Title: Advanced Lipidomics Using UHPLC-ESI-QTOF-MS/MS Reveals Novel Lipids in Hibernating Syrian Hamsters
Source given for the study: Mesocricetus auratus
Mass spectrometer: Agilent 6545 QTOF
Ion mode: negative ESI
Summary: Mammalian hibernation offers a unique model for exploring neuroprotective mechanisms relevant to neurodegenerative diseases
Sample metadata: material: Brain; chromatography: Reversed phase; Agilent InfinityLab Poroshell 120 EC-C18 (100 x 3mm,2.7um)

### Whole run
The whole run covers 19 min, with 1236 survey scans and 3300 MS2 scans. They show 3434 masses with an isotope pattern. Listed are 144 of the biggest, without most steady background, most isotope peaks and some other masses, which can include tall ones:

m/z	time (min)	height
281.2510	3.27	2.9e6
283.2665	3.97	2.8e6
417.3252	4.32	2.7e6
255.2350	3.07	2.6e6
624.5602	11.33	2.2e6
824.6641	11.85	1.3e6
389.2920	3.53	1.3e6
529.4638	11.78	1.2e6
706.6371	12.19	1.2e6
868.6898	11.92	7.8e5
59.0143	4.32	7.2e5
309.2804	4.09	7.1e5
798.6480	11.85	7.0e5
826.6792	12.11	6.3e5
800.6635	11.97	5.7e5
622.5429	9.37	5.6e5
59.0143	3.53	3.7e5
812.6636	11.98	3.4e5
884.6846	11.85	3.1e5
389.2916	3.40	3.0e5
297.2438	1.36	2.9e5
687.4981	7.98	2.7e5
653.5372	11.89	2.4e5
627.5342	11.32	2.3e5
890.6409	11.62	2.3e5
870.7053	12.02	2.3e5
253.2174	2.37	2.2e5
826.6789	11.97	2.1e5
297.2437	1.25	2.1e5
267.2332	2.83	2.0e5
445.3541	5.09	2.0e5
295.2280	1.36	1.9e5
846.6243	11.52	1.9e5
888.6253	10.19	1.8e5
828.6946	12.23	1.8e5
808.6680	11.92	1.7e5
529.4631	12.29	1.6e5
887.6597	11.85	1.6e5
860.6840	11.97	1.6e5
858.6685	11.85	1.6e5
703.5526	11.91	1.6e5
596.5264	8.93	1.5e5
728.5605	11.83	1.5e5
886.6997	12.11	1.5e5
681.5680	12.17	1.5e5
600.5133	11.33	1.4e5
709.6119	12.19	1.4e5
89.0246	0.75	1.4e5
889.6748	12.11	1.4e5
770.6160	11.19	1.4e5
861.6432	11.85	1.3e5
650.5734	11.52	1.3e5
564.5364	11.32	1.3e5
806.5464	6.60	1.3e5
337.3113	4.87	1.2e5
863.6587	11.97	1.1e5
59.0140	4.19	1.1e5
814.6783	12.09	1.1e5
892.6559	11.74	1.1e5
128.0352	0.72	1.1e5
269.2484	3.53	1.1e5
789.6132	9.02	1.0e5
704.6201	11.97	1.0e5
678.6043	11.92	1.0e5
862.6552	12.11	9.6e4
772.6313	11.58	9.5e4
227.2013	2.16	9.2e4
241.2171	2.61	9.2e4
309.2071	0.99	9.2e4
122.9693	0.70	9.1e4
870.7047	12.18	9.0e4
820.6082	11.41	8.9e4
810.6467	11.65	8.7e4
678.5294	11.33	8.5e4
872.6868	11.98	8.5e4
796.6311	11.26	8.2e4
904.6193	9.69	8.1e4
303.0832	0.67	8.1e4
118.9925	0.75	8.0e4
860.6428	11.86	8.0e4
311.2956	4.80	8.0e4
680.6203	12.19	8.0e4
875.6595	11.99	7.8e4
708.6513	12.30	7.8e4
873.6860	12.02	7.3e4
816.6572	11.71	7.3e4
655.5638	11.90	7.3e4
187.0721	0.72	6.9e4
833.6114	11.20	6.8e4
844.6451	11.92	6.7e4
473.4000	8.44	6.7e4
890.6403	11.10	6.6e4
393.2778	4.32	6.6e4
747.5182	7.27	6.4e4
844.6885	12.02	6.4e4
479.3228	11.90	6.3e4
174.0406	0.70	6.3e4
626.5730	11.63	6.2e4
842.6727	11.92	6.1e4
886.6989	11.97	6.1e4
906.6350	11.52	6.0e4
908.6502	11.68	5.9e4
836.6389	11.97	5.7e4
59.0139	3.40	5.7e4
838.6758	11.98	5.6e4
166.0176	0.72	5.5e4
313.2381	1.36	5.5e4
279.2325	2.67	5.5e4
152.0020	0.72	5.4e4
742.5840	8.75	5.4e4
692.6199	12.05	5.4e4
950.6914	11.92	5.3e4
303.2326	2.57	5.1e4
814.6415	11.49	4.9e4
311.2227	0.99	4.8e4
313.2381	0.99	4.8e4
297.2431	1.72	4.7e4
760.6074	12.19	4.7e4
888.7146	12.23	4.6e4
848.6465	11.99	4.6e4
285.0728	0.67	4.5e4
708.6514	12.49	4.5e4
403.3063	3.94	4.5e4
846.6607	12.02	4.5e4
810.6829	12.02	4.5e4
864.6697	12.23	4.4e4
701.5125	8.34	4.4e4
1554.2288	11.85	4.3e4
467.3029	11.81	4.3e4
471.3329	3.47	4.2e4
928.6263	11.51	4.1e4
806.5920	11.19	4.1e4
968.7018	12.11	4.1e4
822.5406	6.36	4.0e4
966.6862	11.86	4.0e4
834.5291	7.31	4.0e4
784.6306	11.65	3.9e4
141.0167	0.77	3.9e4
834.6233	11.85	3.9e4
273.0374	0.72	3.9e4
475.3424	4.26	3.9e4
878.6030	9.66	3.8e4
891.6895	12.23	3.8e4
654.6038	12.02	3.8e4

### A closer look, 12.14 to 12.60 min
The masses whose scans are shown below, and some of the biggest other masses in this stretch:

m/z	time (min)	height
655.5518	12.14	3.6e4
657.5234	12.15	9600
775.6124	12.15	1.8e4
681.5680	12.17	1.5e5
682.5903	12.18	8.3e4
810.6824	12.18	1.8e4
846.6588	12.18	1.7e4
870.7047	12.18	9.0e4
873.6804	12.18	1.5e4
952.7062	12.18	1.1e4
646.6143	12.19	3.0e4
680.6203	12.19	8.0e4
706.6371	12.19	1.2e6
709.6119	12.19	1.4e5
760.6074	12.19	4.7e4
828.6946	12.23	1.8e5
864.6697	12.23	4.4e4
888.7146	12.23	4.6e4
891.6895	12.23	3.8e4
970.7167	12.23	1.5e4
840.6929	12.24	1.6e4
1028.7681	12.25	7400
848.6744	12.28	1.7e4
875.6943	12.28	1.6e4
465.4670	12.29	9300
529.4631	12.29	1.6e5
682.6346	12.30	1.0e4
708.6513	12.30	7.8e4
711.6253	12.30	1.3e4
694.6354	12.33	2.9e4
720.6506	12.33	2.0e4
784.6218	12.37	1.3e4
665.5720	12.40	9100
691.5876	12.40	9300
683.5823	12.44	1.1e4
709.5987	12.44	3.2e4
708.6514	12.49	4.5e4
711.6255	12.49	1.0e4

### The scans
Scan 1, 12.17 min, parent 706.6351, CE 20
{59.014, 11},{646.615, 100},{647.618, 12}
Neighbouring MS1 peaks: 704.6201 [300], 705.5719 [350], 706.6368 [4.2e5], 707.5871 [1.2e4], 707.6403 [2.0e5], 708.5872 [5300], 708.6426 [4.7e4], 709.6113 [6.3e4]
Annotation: Peaks explained: 646.615 C42H80NO3-, 59.014 C2H3O2-. Ion C44H84NO5-, likely [M+HCOO]- of C43H83NO3; structure open. Likely class: Sphingolipids.

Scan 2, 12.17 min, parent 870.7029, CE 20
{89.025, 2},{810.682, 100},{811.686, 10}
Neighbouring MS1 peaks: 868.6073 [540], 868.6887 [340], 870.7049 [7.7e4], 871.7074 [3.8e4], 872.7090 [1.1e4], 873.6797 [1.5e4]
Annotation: Probably HexCer 42:1;O2, C48H93NO8, as [M+CH3COO]-.

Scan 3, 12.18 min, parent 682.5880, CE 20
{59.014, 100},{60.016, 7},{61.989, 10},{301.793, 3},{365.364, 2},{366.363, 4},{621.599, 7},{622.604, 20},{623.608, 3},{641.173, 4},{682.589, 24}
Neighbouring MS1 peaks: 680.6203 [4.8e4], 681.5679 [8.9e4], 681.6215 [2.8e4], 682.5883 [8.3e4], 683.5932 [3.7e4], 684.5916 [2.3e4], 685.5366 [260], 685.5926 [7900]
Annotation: Tentative formulas, best first: C43H76N3O3-, score 0.49. Fragments with one fitting formula: 59.014 C2H3O2-.

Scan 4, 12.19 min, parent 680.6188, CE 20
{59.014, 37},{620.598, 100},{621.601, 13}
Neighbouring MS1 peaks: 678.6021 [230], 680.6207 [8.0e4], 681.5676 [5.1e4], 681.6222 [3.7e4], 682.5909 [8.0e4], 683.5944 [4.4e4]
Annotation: Peaks explained: 620.598 C40H78NO3-, 59.014 C2H3O2-. Composition C42H82NO5-; not identified further. Likely class: Sphingolipids.

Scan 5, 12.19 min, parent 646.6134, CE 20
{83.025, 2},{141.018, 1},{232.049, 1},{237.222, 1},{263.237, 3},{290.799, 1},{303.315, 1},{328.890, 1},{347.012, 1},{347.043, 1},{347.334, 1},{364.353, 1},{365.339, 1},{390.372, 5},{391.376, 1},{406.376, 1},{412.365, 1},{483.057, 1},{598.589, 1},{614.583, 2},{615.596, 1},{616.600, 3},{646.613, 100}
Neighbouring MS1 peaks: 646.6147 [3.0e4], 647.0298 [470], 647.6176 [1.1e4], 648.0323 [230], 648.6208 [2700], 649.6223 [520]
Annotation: Comes out with scan 1, which has this ion among its fragments, so it may be a piece broken off in the ion source. From this scan alone: Composition C42H80NO3-; not identified further. Another ion of the same compound would help confirm this.

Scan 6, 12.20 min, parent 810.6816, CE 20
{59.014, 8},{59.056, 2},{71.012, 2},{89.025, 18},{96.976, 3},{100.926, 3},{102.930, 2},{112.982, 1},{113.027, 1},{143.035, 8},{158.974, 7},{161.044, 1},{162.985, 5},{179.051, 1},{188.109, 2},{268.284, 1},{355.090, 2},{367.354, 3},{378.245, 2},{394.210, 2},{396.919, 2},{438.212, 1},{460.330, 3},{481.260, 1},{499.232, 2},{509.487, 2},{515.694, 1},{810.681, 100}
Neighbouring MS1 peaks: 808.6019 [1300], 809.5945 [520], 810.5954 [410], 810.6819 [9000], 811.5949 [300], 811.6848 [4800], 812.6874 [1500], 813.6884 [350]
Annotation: Appears at about the same time as scan 2, and together they fit one molecule, C48H93NO8, as [M+CH3COO]- there and [M-H]- here. Fragments: 89.025 C3H5O3-, 59.014 C2H3O2-. A weak lead: HexCer 42:1;O2, C48H93NO8, [M-H]-.

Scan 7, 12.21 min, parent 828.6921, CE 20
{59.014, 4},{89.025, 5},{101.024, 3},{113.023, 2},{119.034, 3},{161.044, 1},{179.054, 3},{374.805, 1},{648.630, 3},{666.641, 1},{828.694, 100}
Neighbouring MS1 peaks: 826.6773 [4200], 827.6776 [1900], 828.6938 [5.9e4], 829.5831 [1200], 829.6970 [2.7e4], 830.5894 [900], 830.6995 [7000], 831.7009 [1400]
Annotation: Peaks explained: 101.024 C4H5O3-, 89.025 C3H5O3-, 59.014 C2H3O2-. Ion formula probably C48H94NO9-.

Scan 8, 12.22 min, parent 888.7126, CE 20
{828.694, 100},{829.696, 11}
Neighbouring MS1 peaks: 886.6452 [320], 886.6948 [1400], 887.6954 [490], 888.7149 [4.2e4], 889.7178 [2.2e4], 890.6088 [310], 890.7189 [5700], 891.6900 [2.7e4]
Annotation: Elutes with scan 7, and the two masses fit one molecule, C48H95NO9, as [M-H]- there and [M+CH3COO]- here. The ion is then C50H98NO11-.

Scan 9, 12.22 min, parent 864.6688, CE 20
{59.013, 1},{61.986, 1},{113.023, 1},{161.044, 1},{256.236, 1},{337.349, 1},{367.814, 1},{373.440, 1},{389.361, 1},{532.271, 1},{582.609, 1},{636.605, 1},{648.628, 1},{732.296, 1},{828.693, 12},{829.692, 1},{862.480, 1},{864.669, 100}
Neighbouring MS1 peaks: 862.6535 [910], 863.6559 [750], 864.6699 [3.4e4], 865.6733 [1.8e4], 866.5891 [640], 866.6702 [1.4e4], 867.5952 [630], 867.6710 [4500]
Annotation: Comes out with scan 7, and the two masses fit one molecule, C48H95NO9, as [M-H]- there and [M+Cl]- here. Peaks explained: 828.693 C48H94NO9-, 648.628 C42H82NO3-, 161.044 C6H9O5-, 59.013 C2H3O2-. A weak lead: HexCer 42:0;O3, C48H95NO9, [M+Cl]-.

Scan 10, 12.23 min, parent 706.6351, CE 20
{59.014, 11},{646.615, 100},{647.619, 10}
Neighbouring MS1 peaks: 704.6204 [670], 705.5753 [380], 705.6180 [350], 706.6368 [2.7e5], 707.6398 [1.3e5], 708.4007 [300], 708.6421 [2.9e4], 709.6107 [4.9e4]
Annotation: Peaks explained: 646.615 C42H80NO3-, 59.014 C2H3O2-. A weak lead: Cer 42:2;O2, C42H81NO3, [M+CH3COO]-.

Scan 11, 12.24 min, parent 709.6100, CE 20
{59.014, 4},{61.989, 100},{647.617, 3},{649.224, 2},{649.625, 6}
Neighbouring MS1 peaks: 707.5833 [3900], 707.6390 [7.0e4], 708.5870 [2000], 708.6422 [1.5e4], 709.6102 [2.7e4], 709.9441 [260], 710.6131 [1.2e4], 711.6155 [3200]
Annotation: Elutes with scan 10, and together they fit one molecule, C42H81NO3, as [M+CH3COO]- there and [M+NO3]- here. From this scan alone: Tentative formulas, best first: C42H81N2O6-, score 0.31.

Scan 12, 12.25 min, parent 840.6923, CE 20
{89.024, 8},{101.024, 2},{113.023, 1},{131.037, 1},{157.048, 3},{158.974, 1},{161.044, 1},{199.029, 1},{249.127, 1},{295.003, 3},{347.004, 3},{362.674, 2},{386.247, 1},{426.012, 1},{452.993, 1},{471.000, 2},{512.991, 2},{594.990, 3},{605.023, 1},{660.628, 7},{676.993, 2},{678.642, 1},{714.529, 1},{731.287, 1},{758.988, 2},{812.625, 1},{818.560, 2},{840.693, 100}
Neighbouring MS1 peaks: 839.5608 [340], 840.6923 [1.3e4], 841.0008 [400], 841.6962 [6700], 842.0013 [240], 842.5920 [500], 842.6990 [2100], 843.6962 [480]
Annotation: Assigned product ions: 660.628 C43H82NO3-, 89.024 C3H5O3-. Ion formula probably C49H94NO9-.

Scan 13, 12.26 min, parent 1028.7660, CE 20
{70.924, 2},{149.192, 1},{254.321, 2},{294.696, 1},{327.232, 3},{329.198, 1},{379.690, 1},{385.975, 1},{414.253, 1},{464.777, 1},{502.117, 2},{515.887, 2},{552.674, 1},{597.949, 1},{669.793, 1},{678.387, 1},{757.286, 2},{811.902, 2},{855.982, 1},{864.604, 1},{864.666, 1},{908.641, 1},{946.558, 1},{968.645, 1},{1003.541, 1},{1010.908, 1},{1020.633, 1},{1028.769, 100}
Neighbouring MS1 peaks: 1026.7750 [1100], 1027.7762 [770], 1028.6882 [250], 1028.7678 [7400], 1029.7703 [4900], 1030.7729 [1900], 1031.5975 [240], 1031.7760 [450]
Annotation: Ion formula probably C61H107NO9P-.

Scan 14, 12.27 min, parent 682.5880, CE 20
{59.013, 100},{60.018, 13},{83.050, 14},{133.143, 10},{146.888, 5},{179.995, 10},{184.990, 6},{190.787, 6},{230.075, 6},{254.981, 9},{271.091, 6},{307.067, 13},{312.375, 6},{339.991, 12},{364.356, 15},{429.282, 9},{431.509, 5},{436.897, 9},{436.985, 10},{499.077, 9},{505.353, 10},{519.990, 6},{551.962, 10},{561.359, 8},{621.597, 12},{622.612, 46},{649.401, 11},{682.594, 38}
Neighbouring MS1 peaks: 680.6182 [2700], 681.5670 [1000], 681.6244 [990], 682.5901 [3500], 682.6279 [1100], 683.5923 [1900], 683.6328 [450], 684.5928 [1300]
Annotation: Tentative formulas, best first: C42H81ClNO3-, score 0.21. Fragments with one fitting formula: 83.050 C5H7O-, 59.013 C2H3O2-.

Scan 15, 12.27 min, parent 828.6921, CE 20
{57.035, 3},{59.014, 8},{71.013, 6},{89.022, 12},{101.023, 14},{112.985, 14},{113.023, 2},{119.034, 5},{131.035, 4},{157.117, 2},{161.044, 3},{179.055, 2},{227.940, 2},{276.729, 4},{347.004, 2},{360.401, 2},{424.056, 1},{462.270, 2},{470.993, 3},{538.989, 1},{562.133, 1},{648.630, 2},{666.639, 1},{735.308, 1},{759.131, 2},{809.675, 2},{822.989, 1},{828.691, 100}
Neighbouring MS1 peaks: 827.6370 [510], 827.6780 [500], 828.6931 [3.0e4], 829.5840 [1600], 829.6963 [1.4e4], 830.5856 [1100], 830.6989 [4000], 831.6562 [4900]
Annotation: Appears at about the same time as scan 9, and the two masses fit one molecule, C48H95NO9, as [M+Cl]- there and [M-H]- here. The ion is then C48H94NO9-.

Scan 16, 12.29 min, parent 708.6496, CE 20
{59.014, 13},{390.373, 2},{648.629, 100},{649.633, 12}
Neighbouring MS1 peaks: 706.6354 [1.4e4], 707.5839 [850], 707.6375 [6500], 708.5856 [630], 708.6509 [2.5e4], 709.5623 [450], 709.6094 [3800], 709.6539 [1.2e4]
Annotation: Peaks explained: 648.629 C42H82NO3-, 59.014 C2H3O2-. Probably Cer 42:1;O2, C42H83NO3, as [M+CH3COO]-.

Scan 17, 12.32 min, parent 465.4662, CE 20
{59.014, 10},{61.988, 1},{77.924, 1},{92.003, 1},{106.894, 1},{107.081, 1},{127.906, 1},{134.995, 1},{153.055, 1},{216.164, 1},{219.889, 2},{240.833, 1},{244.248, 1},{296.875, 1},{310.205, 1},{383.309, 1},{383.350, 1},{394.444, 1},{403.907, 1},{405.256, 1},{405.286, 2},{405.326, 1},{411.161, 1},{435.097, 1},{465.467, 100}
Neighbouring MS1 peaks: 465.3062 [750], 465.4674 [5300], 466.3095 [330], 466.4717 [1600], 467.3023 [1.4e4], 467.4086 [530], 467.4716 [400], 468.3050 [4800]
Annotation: Tentative formulas, best first: C31H61O2-, score 0.13. Fragments with one fitting formula: 153.055 C8H9O3-, 59.014 C2H3O2-.

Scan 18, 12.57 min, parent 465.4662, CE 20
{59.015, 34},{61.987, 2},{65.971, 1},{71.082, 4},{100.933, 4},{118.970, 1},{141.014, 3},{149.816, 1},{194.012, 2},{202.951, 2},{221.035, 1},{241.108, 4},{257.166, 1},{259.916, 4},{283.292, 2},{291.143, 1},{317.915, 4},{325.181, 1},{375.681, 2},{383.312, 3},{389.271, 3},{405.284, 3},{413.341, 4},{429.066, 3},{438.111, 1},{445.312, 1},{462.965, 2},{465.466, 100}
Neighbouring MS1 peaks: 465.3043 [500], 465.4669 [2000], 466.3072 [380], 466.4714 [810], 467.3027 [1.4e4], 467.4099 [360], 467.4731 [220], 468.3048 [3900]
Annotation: Ion formula probably C31H61O2-. A better scan would help confirm this.

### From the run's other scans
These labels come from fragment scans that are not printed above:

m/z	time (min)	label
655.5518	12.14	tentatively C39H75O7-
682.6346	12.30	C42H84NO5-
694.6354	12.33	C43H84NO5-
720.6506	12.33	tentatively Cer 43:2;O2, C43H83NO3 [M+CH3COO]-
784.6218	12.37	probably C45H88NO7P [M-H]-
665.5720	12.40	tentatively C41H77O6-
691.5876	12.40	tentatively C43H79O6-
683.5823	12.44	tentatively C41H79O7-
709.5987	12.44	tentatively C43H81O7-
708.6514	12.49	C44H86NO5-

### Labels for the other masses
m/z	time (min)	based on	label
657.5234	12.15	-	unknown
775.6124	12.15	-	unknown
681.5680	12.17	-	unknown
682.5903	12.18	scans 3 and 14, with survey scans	probably an isotope peak of 681.5680
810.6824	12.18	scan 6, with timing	probably [M-H]- of the molecule that gives 870.7047 (likely HexCer 42:1;O2)
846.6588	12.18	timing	probably [M+Cl]- of the molecule that gives 870.7047 (likely HexCer 42:1;O2)
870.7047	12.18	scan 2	likely HexCer 42:1;O2, C48H93NO8 [M+CH3COO]-
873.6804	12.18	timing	probably [M+NO3]- of the molecule that gives 870.7047 (likely HexCer 42:1;O2)
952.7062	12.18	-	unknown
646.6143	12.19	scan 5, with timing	probably [M-H]- of the molecule that gives 706.6371 (tentatively Cer 42:2;O2)
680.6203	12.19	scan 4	C42H82NO5-
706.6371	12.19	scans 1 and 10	tentatively Cer 42:2;O2, C42H81NO3 [M+CH3COO]-
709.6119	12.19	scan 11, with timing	probably [M+NO3]- of the molecule that gives 706.6371 (tentatively Cer 42:2;O2)
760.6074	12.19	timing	probably [M+CF3COO]- of the molecule that gives 706.6371 (tentatively Cer 42:2;O2)
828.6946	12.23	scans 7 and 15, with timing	probably [M-H]- of the molecule that gives 864.6697 (tentatively HexCer 42:0;O3)
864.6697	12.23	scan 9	tentatively HexCer 42:0;O3, C48H95NO9 [M+Cl]-
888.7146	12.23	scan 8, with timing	probably [M+CH3COO]- of the molecule that gives 864.6697 (tentatively HexCer 42:0;O3)
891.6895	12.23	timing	probably [M+NO3]- of the molecule that gives 864.6697 (tentatively HexCer 42:0;O3)
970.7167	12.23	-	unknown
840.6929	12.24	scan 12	tentatively C49H94NO9-
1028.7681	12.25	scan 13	tentatively C61H107NO9P-
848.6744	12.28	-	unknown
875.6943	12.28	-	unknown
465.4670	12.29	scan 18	tentatively C31H61O2-
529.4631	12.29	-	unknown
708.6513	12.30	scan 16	likely Cer 42:1;O2, C42H83NO3 [M+CH3COO]-
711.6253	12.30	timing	probably [M+NO3]- of the molecule that gives 708.6513 (likely Cer 42:1;O2)
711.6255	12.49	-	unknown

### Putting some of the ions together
- At 12.18 min, 4 masses probably come from one molecule, likely HexCer 42:1;O2 (C48H93NO8): 870.7047 [M+CH3COO]-, 810.6824 [M-H]-, 846.6588 [M+Cl]- and 873.6804 [M+NO3]-.
- At 12.19 min, 4 masses probably come from one molecule, tentatively Cer 42:2;O2 (C42H81NO3): 706.6371 [M+CH3COO]-, 646.6143 [M-H]-, 709.6119 [M+NO3]- and 760.6074 [M+CF3COO]-.
- At 12.23 min, 4 masses probably come from one molecule, tentatively HexCer 42:0;O3 (C48H95NO9): 864.6697 [M+Cl]-, 828.6946 [M-H]-, 888.7146 [M+CH3COO]- and 891.6895 [M+NO3]-.
- At 12.30 min, 2 masses probably come from one molecule, likely Cer 42:1;O2 (C42H83NO3): 708.6513 [M+CH3COO]- and 711.6253 [M+NO3]-.